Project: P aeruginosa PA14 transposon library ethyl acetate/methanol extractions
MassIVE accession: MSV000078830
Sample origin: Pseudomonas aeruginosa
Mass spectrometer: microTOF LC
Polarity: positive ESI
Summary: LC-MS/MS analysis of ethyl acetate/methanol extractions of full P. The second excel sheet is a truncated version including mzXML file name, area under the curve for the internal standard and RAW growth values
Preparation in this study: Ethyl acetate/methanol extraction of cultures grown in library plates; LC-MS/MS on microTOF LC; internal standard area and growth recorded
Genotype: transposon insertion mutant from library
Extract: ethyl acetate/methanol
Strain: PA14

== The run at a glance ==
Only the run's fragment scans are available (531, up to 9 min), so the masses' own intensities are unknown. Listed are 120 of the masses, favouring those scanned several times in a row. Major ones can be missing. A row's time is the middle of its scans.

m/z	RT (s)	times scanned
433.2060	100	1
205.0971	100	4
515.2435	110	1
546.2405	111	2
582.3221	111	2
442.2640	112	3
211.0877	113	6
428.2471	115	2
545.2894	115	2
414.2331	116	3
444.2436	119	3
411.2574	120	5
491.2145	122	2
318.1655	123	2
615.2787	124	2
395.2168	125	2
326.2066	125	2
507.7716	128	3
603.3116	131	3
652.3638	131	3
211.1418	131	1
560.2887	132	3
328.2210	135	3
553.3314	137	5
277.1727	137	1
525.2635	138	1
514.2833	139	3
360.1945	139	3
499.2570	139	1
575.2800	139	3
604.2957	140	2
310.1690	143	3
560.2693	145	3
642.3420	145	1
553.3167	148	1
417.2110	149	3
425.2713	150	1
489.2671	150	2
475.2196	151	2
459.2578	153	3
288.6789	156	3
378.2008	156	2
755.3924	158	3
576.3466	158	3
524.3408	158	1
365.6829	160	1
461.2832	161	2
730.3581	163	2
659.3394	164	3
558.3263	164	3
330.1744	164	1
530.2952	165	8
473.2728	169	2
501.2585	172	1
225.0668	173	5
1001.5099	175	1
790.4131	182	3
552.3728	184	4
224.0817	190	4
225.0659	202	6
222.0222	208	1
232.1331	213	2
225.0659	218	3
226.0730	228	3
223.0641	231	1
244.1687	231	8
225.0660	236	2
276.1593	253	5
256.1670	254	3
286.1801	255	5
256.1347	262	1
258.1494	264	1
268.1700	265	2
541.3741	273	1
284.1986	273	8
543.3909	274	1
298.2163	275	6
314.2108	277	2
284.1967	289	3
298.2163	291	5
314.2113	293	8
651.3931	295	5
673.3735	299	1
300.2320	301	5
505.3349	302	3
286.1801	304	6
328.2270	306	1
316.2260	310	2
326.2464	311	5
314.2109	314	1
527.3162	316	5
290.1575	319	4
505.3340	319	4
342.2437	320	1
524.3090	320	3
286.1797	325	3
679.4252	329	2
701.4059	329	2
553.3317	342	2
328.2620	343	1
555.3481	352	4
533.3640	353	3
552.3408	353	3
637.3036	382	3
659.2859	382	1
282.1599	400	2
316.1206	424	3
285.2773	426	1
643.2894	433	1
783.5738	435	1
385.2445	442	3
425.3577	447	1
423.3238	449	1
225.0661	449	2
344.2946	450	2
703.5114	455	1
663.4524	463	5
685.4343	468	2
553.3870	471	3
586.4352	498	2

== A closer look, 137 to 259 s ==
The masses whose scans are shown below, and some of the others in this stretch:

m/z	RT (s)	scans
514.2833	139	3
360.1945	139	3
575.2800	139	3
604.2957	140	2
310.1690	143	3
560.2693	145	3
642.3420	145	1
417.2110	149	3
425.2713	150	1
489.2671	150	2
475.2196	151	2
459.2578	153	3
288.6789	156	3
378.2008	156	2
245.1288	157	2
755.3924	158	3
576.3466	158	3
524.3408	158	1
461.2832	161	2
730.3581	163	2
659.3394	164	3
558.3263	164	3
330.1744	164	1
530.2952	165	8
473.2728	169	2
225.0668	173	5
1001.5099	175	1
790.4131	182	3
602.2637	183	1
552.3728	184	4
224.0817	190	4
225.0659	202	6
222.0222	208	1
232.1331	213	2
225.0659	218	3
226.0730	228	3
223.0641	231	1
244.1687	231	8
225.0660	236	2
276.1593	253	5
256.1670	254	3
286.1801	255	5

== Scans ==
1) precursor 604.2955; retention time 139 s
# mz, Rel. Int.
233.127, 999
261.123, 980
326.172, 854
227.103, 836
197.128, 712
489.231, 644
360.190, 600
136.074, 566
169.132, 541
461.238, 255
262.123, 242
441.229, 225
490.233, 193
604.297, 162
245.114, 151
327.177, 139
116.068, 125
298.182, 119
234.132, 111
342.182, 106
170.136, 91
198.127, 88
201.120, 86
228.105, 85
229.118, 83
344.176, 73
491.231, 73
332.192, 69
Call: Likely beta-casochemotide-1, CC(C)C(NC(=O)C1CCCN1C(=O)C(N)Cc1ccc(O)cc1)C(=O)NC(CCC(=O)O)C(=O)N1CCCC1C(=O)O or a close isomer (C29H41N5O9, [M+H]+). Likely class: Polypeptides.
Annotated peaks: 197.128 C10H17N2O2+; 198.127 C14H16N+; 227.103 C10H15N2O4+; 229.118 C10H17N2O4+; 261.123 C14H17N2O3+; 298.182 C19H24NO2+; 332.192 C13H26N5O5+; 342.182 C19H24N3O3+; 344.176 C10H26N5O8+; 461.238 C23H33N4O6+; 489.231 C24H33N4O7+; 604.297 C29H42N5O9+ (precursor)

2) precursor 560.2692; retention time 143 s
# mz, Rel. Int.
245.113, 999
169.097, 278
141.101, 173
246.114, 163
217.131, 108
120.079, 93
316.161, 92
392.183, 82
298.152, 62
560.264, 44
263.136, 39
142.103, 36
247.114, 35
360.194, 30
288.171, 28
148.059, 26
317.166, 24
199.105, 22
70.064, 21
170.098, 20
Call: Likely CC(N)C(=O)N1CCCC1C(=O)NC(Cc1ccccc1)C(=O)N1CCCC1C(=O)NC(CCC(=O)O)C(=O)O or a close isomer (C27H37N5O8, [M+H]+). Likely class: Polypeptides.
Annotated peaks: 169.097 C8H13N2O2+; 245.113 C10H17N2O5+; 316.161 C12H22N5O5+

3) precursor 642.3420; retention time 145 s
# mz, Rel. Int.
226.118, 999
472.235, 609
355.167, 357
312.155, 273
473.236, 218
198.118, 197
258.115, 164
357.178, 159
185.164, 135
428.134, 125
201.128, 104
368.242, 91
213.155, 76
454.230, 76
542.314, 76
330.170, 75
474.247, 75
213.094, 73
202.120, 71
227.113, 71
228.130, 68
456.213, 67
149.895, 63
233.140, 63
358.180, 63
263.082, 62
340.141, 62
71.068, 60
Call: Tentative composition C28H48N7O10+. This scan alone may not settle the call.
Annotated peaks: 185.164 C10H21N2O+; 201.128 C14H17O+; 202.120 C8H16N3O3+; 226.118 C10H16N3O3+; 228.130 C5H18N5O5+; 355.167 C13H27N2O9+; 428.134 C17H22N3O10+

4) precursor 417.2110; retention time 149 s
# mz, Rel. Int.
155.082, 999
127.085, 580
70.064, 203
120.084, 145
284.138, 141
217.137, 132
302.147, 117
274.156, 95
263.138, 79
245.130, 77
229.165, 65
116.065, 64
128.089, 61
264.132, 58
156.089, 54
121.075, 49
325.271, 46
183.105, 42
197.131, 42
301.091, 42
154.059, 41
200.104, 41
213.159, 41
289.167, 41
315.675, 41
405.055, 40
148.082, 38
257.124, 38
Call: Tentative composition C21H29N4O5+. This scan alone may not settle the call.
Annotated peaks: 70.064 C4H8N+; 121.075 C7H9N2+; 127.085 C6H11N2O+; 155.082 C7H11N2O2+; 200.104 C8H14N3O3+; 213.159 C11H21N2O2+; 229.165 C10H21N4O2+; 263.138 C14H19N2O3+; 264.132 C13H18N3O3+; 284.138 C16H18N3O2+; 301.091 C14H13N4O4+; 302.147 C16H20N3O3+
Chance of each structure for C21H28N4O5 [M+H]+: NC(Cc1ccccc1)C(=O)N1CCCC1C(=O)NCC(=O)N1CCCC1C(=O)O: 20%; NCC(=O)N1CCCC1C(=O)NC(Cc1ccccc1)C(=O)N1CCCC1C(=O)O (in silico): 4%; not listed: 76%

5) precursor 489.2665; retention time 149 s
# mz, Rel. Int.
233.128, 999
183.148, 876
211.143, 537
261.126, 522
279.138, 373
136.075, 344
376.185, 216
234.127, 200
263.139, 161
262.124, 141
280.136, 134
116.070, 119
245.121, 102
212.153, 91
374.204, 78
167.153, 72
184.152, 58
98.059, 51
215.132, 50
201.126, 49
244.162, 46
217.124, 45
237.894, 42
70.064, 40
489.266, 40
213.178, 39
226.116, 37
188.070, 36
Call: [M+H]+ of C25H36N4O6; a weak lead is CC(C)CC(N)C(=O)N1CCCC1C(=O)NC(Cc1ccc(O)cc1)C(=O)N1CCCC1C(=O)O or something close to it.
Annotated peaks: 70.064 C4H8N+; 98.059 C5H8NO+; 116.070 C5H10NO2+; 136.075 C8H10NO+; 167.153 C10H19N2+; 183.148 C10H19N2O+; 201.126 C14H17O+; 211.143 C11H19N2O2+; 217.124 C14H17O2+; 233.128 C13H17N2O2+; 234.127 C17H16N+; 262.124 C18H16NO+; 263.139 C14H19N2O3+; 279.138 C19H19O2+; 280.136 C18H18NO2+; 374.204 C20H28N3O4+; 376.185 C19H26N3O5+; 489.266 C25H37N4O6+ (precursor)
Chance of each structure for C25H36N4O6 [M+H]+: CC(C)CC(N)C(=O)N1CCCC1C(=O)NC(Cc1ccc(O)cc1)C(=O)N1CCCC1C(=O)O: 34%; CCC(C)C(N)C(=O)N1CCCC1C(=O)NC(Cc1ccc(O)cc1)C(=O)N1CCCC1C(=O)O (in silico): 6%; not listed: 60%

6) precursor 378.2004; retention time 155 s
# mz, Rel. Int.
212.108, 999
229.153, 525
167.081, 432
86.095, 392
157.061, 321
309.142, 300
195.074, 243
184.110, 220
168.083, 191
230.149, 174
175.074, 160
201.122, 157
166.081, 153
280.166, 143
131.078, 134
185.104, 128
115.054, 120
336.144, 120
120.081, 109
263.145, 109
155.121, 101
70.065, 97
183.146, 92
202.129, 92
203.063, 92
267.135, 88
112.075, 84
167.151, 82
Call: Likely magnesium adduct ion: MgC18H30N2O5+.

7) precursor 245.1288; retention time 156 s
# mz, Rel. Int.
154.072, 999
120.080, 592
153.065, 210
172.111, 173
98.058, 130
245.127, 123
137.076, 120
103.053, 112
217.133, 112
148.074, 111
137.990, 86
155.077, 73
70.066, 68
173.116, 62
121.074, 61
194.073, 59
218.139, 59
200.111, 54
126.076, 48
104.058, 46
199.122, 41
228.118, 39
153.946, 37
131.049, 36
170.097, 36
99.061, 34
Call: Likely cyclo(L-Phe-D-Pro), O=C1NC(Cc2ccccc2)C(=O)N2CCCC12 or a close isomer (C14H16N2O2, [M+H]+). Likely class: Carboxylic acids and derivatives.
Annotated peaks: 70.066 C4H8N+; 103.053 C8H7+; 120.080 C8H10N+; 148.074 C9H10NO+ loss of C5H7NO; 153.065 C7H9N2O2+ loss of C7H8; 172.111 C12H14N+ loss of C2H3NO2; 199.122 C13H15N2+ loss of CH2O2; 217.133 C13H17N2O+ loss of CO; 245.127 C14H17N2O2+ (precursor)

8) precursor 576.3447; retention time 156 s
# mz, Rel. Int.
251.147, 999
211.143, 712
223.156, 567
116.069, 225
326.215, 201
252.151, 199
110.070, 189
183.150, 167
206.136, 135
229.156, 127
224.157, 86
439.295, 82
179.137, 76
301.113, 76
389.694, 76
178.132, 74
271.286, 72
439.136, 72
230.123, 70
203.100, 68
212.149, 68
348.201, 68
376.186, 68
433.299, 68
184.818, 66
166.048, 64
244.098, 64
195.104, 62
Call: Tentative composition C29H46N5O7+. Another ion of the same compound would help confirm this.
Annotated peaks: 110.070 C5H8N3+; 183.150 C10H19N2O+; 211.143 C11H19N2O2+; 212.149 C9H18N5O+; 229.156 C11H21N2O3+; 230.123 C8H16N5O3+; 244.098 C14H14NO3+; 271.286 C15H35N4+; 301.113 C11H17N4O6+

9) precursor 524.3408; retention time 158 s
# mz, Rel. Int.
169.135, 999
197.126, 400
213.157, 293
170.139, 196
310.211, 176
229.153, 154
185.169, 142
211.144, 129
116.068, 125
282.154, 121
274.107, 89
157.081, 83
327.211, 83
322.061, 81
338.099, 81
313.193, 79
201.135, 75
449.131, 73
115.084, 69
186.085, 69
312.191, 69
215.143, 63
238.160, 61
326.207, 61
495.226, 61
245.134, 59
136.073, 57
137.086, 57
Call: Tentative composition C26H46N5O6+. This scan alone may not settle the call.
Annotated peaks: 169.135 C9H17N2O+; 201.135 C8H17N4O2+; 211.144 C11H19N2O2+; 215.143 C15H19O+; 229.153 C11H21N2O3+; 238.160 C17H20N+; 245.134 C19H17+; 282.154 C12H20N5O3+; 326.207 C16H28N3O4+
Chance of each structure for C26H45N5O6 [M+H]+: CC(C)CC(NC(=O)C(N)C(C)C)C(=O)N1CCCC1C(=O)NC(C(=O)N1CCCC1C(=O)O)C(C)C: 37%; not listed: 63%

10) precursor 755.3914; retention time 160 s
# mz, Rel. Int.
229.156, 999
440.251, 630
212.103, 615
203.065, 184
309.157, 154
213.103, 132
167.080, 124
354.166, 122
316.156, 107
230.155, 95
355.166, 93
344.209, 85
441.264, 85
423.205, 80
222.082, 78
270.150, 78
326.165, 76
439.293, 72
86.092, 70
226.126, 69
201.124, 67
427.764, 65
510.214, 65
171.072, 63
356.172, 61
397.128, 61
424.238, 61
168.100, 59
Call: Ion C33H55N8O12+, likely [M+H]+ of C33H54N8O12; structure open. This scan alone may not settle the call.
Annotated peaks: 201.124 C9H17N2O3+; 212.103 C9H14N3O3+; 222.082 C5H12N5O5+; 229.156 C11H21N2O3+; 230.155 C15H20NO+

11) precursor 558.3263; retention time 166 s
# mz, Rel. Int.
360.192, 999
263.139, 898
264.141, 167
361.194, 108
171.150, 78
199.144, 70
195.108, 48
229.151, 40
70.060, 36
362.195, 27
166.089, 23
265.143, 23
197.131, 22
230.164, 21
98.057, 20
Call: Likely CC(C)C(N)C(=O)NC(C(=O)N1CCCC1C(=O)N1CCCC1C(=O)NC(Cc1ccccc1)C(=O)O)C(C)C or a close isomer (C29H43N5O6, [M+H]+).
Annotated peaks: 171.150 C9H19N2O+; 195.108 C5H15N4O4+; 199.144 C10H19N2O2+; 263.139 C14H19N2O3+; 360.192 C19H26N3O4+

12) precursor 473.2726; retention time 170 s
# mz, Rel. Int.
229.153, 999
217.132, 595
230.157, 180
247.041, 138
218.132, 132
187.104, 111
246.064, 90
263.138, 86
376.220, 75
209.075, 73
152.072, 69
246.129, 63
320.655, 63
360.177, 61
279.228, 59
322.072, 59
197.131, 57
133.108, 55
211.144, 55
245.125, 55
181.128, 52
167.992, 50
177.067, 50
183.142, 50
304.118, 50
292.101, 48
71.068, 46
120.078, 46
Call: Ion C25H37N4O5+, likely [M+H]+ of C25H36N4O5; structure open. This scan alone may not settle the call.
Annotated peaks: 133.108 C4H13N4O+; 152.072 C8H10NO2+; 177.067 C9H9N2O2+; 181.128 C5H17N4O3+; 211.144 C11H19N2O2+; 217.132 C13H17N2O+; 229.153 C11H21N2O3+; 245.125 C9H17N4O4+; 246.064 C15H8N3O+; 246.129 C18H16N+; 263.138 C14H19N2O3+; 279.228 C13H31N2O4+; 304.118 C16H18NO5+; 360.177 C20H26NO5+; 376.220 C20H30N3O4+ loss of C5H7NO
Chance of each structure for C25H36N4O5 [M+H]+: CCC(C)C(NC(=O)C1CCCN1C(=O)C(Cc1ccccc1)NC(=O)C1CCCN1)C(=O)O (in silico): 14%; not listed: 86%

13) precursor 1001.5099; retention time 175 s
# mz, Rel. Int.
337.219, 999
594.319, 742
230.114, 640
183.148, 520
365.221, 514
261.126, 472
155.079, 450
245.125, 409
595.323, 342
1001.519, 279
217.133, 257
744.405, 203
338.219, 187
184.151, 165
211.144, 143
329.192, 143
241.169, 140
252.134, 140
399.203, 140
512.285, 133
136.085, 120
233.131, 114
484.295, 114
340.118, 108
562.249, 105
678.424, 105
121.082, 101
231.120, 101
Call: Tentative composition C50H69N10O12+. This scan alone may not settle the call.
Annotated peaks: 211.144 C11H19N2O2+; 217.133 C13H17N2O+; 241.169 C16H21N2+; 1001.519 C50H69N10O12+ (precursor)
Chance of each structure for C50H68N10O12 [M+H]+: CCC(C)C(NC(=O)C1CCCN1C(=O)CNC(=O)C1CCCN1C(=O)C(Cc1ccccc1)NC(=O)C1CCCN1C(=O)C(N)Cc1ccc(O)cc1)C(=O)N1CCCC1C(=O)NC(CC(N)=O)C(=O)O: 19%; not listed: 81%

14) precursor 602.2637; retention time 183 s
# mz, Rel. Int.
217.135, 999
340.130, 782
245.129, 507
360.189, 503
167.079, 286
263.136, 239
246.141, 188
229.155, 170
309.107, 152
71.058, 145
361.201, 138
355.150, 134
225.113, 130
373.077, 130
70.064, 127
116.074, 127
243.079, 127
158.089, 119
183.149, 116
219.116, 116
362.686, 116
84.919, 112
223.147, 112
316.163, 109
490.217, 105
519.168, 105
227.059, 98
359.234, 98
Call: Ion C29H40N5O7S+, likely [M+H]+ of C29H39N5O7S; structure open. This scan alone may not settle the call.
Annotated peaks: 70.064 C4H8N+; 183.149 C10H19N2O+; 229.155 C11H21N2O3+; 245.129 C14H17N2O2+; 263.136 C9H19N4O5+
Chance of each structure for C29H39N5O7S [M+H]+: CSCCC(NC(=O)C1CCC(=O)N1)C(=O)N1CCCC1C(=O)NC(Cc1ccccc1)C(=O)N1CCCC1C(=O)O (in silico): 18%; not listed: 82%

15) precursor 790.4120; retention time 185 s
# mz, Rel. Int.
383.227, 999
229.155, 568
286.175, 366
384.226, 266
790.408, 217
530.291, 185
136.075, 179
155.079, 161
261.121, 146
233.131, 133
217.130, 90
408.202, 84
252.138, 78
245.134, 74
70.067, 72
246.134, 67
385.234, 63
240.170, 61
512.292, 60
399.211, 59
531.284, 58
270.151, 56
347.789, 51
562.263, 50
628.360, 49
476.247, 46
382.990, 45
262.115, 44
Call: [M+H]+ of C41H55N7O9; a weak lead is CCC(C)C(NC(=O)C1CCCN1C(=O)CNC(=O)C1CCCN1C(=O)C(Cc1ccccc1)NC(=O)C1CCCN1C(=O)C(N)Cc1ccc(O)cc1)C(=O)O or something close to it.
Annotated peaks: 70.067 C4H8N+; 136.075 C8H10NO+; 217.130 C8H17N4O3+; 229.155 C11H21N2O3+; 233.131 C18H17+; 240.170 C12H22N3O2+; 252.138 C17H18NO+; 262.115 C8H16N5O5+; 628.360 C35H46N7O4+; 790.408 C41H56N7O9+ (precursor)

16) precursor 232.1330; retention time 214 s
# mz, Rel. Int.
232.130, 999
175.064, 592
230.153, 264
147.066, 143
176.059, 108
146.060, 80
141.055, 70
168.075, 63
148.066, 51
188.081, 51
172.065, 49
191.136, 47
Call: Ion C14H18NO2+, likely [M+H]+ of C14H17NO2; structure open. Likely class: Quinolines and derivatives. This scan alone may not settle the call.
Annotated peaks: 146.060 C9H8NO+ loss of C5H10O
Chance of each structure for C14H17NO2 [M+H]+: 3-hydroxy-2-pentyl-1H-quinolin-4-one, CCCCCc1nc2ccccc2c(O)c1O (in silico): 16%; not listed: 84%

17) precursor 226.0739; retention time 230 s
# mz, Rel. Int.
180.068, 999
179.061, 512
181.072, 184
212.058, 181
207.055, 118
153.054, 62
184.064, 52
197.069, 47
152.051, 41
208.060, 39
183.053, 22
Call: Likely calcium adduct ion: CaC6H18O6+. This scan alone may not settle the call.

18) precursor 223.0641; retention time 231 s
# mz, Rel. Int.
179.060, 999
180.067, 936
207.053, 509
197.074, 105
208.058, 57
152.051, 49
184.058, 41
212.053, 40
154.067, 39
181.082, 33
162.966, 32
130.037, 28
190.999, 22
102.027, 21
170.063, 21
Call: Likely calcium adduct ion: CaC10H15O3+. This scan alone may not settle the call.

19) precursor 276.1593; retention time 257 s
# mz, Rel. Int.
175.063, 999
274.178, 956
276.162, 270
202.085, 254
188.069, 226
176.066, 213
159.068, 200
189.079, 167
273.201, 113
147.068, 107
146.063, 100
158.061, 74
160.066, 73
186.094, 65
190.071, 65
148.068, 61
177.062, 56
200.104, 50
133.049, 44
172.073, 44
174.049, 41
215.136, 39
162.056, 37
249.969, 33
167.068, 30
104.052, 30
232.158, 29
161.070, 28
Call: Ion C16H22NO3+, likely [M+H]+ of C16H21NO3; structure open. Likely class: Quinolines and derivatives.
Annotated peaks: 158.061 C10H8NO+; 188.069 C11H10NO2+ loss of C5H12O; 202.085 C12H12NO2+ loss of C4H10O; 276.162 C16H22NO3+ (precursor)
Chance of each structure: 2-heptyl-1,3-dihydroxyquinolin-4-one, CCCCCCCc1c(O)c(=O)c2ccccc2n1O as [M+H]+: 14%; 1-hydroxy-2-(7-hydroxyheptyl)quinolin-1-ium-4-ol, OCCCCCCCc1cc(O)c2ccccc2[n+]1O as [M+H]+: 11%; 3-hydroxy-2-(7-hydroxyheptyl)-1H-quinolin-4-one, OCCCCCCCc1nc2ccccc2c(O)c1O as [M+H]+ (in silico): 11%; not listed: 64%

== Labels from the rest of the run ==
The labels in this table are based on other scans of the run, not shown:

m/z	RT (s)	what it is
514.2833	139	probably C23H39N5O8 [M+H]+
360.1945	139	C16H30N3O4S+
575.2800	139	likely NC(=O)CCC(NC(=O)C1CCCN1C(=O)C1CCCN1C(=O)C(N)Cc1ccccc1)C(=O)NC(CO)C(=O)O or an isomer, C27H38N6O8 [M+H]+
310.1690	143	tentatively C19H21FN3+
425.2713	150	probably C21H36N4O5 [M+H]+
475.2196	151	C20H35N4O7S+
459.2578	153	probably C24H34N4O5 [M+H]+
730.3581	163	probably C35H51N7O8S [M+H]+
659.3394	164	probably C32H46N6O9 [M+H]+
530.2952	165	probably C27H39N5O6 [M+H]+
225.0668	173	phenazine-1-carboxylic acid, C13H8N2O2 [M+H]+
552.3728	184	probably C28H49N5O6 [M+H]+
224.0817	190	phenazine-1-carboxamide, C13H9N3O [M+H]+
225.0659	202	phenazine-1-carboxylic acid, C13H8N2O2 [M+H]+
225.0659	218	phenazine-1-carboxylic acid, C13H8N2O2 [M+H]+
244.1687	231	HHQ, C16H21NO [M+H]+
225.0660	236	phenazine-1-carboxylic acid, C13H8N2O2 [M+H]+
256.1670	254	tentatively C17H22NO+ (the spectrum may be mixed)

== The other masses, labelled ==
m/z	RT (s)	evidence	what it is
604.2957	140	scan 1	likely beta-casochemotide-1 or an isomer, C29H41N5O9 [M+H]+
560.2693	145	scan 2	likely CC(N)C(=O)N1CCCC1C(=O)NC(Cc1ccccc1)C(=O)N1CCCC1C(=O)NC(CCC(=O)O)C(=O)O or an isomer, C27H37N5O8 [M+H]+
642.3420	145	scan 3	tentatively C28H48N7O10+
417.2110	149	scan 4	tentatively C21H29N4O5+
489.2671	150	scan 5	tentatively CC(C)CC(N)C(=O)N1CCCC1C(=O)NC(Cc1ccc(O)cc1)C(=O)N1CCCC1C(=O)O or an isomer, C25H36N4O6 [M+H]+
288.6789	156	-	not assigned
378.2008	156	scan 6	probably a magnesium adduct ion
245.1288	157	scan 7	likely cyclo(L-Phe-D-Pro) or an isomer, C14H16N2O2 [M+H]+
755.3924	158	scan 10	probably C33H54N8O12 [M+H]+
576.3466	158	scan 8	tentatively C29H46N5O7+
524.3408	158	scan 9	tentatively C26H46N5O6+
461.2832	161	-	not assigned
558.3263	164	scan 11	likely CC(C)C(N)C(=O)NC(C(=O)N1CCCC1C(=O)N1CCCC1C(=O)NC(Cc1ccccc1)C(=O)O)C(C)C or an isomer, C29H43N5O6 [M+H]+
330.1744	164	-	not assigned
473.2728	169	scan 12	probably C25H36N4O5 [M+H]+
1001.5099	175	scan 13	tentatively C50H69N10O12+
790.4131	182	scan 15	tentatively CCC(C)C(NC(=O)C1CCCN1C(=O)CNC(=O)C1CCCN1C(=O)C(Cc1ccccc1)NC(=O)C1CCCN1C(=O)C(N)Cc1ccc(O)cc1)C(=O)O or an isomer, C41H55N7O9 [M+H]+
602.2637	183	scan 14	probably C29H39N5O7S [M+H]+
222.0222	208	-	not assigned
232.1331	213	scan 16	probably C14H17NO2 [M+H]+
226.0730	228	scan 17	probably a calcium adduct ion
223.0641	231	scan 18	probably a calcium adduct ion
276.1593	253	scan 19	probably C16H21NO3 [M+H]+
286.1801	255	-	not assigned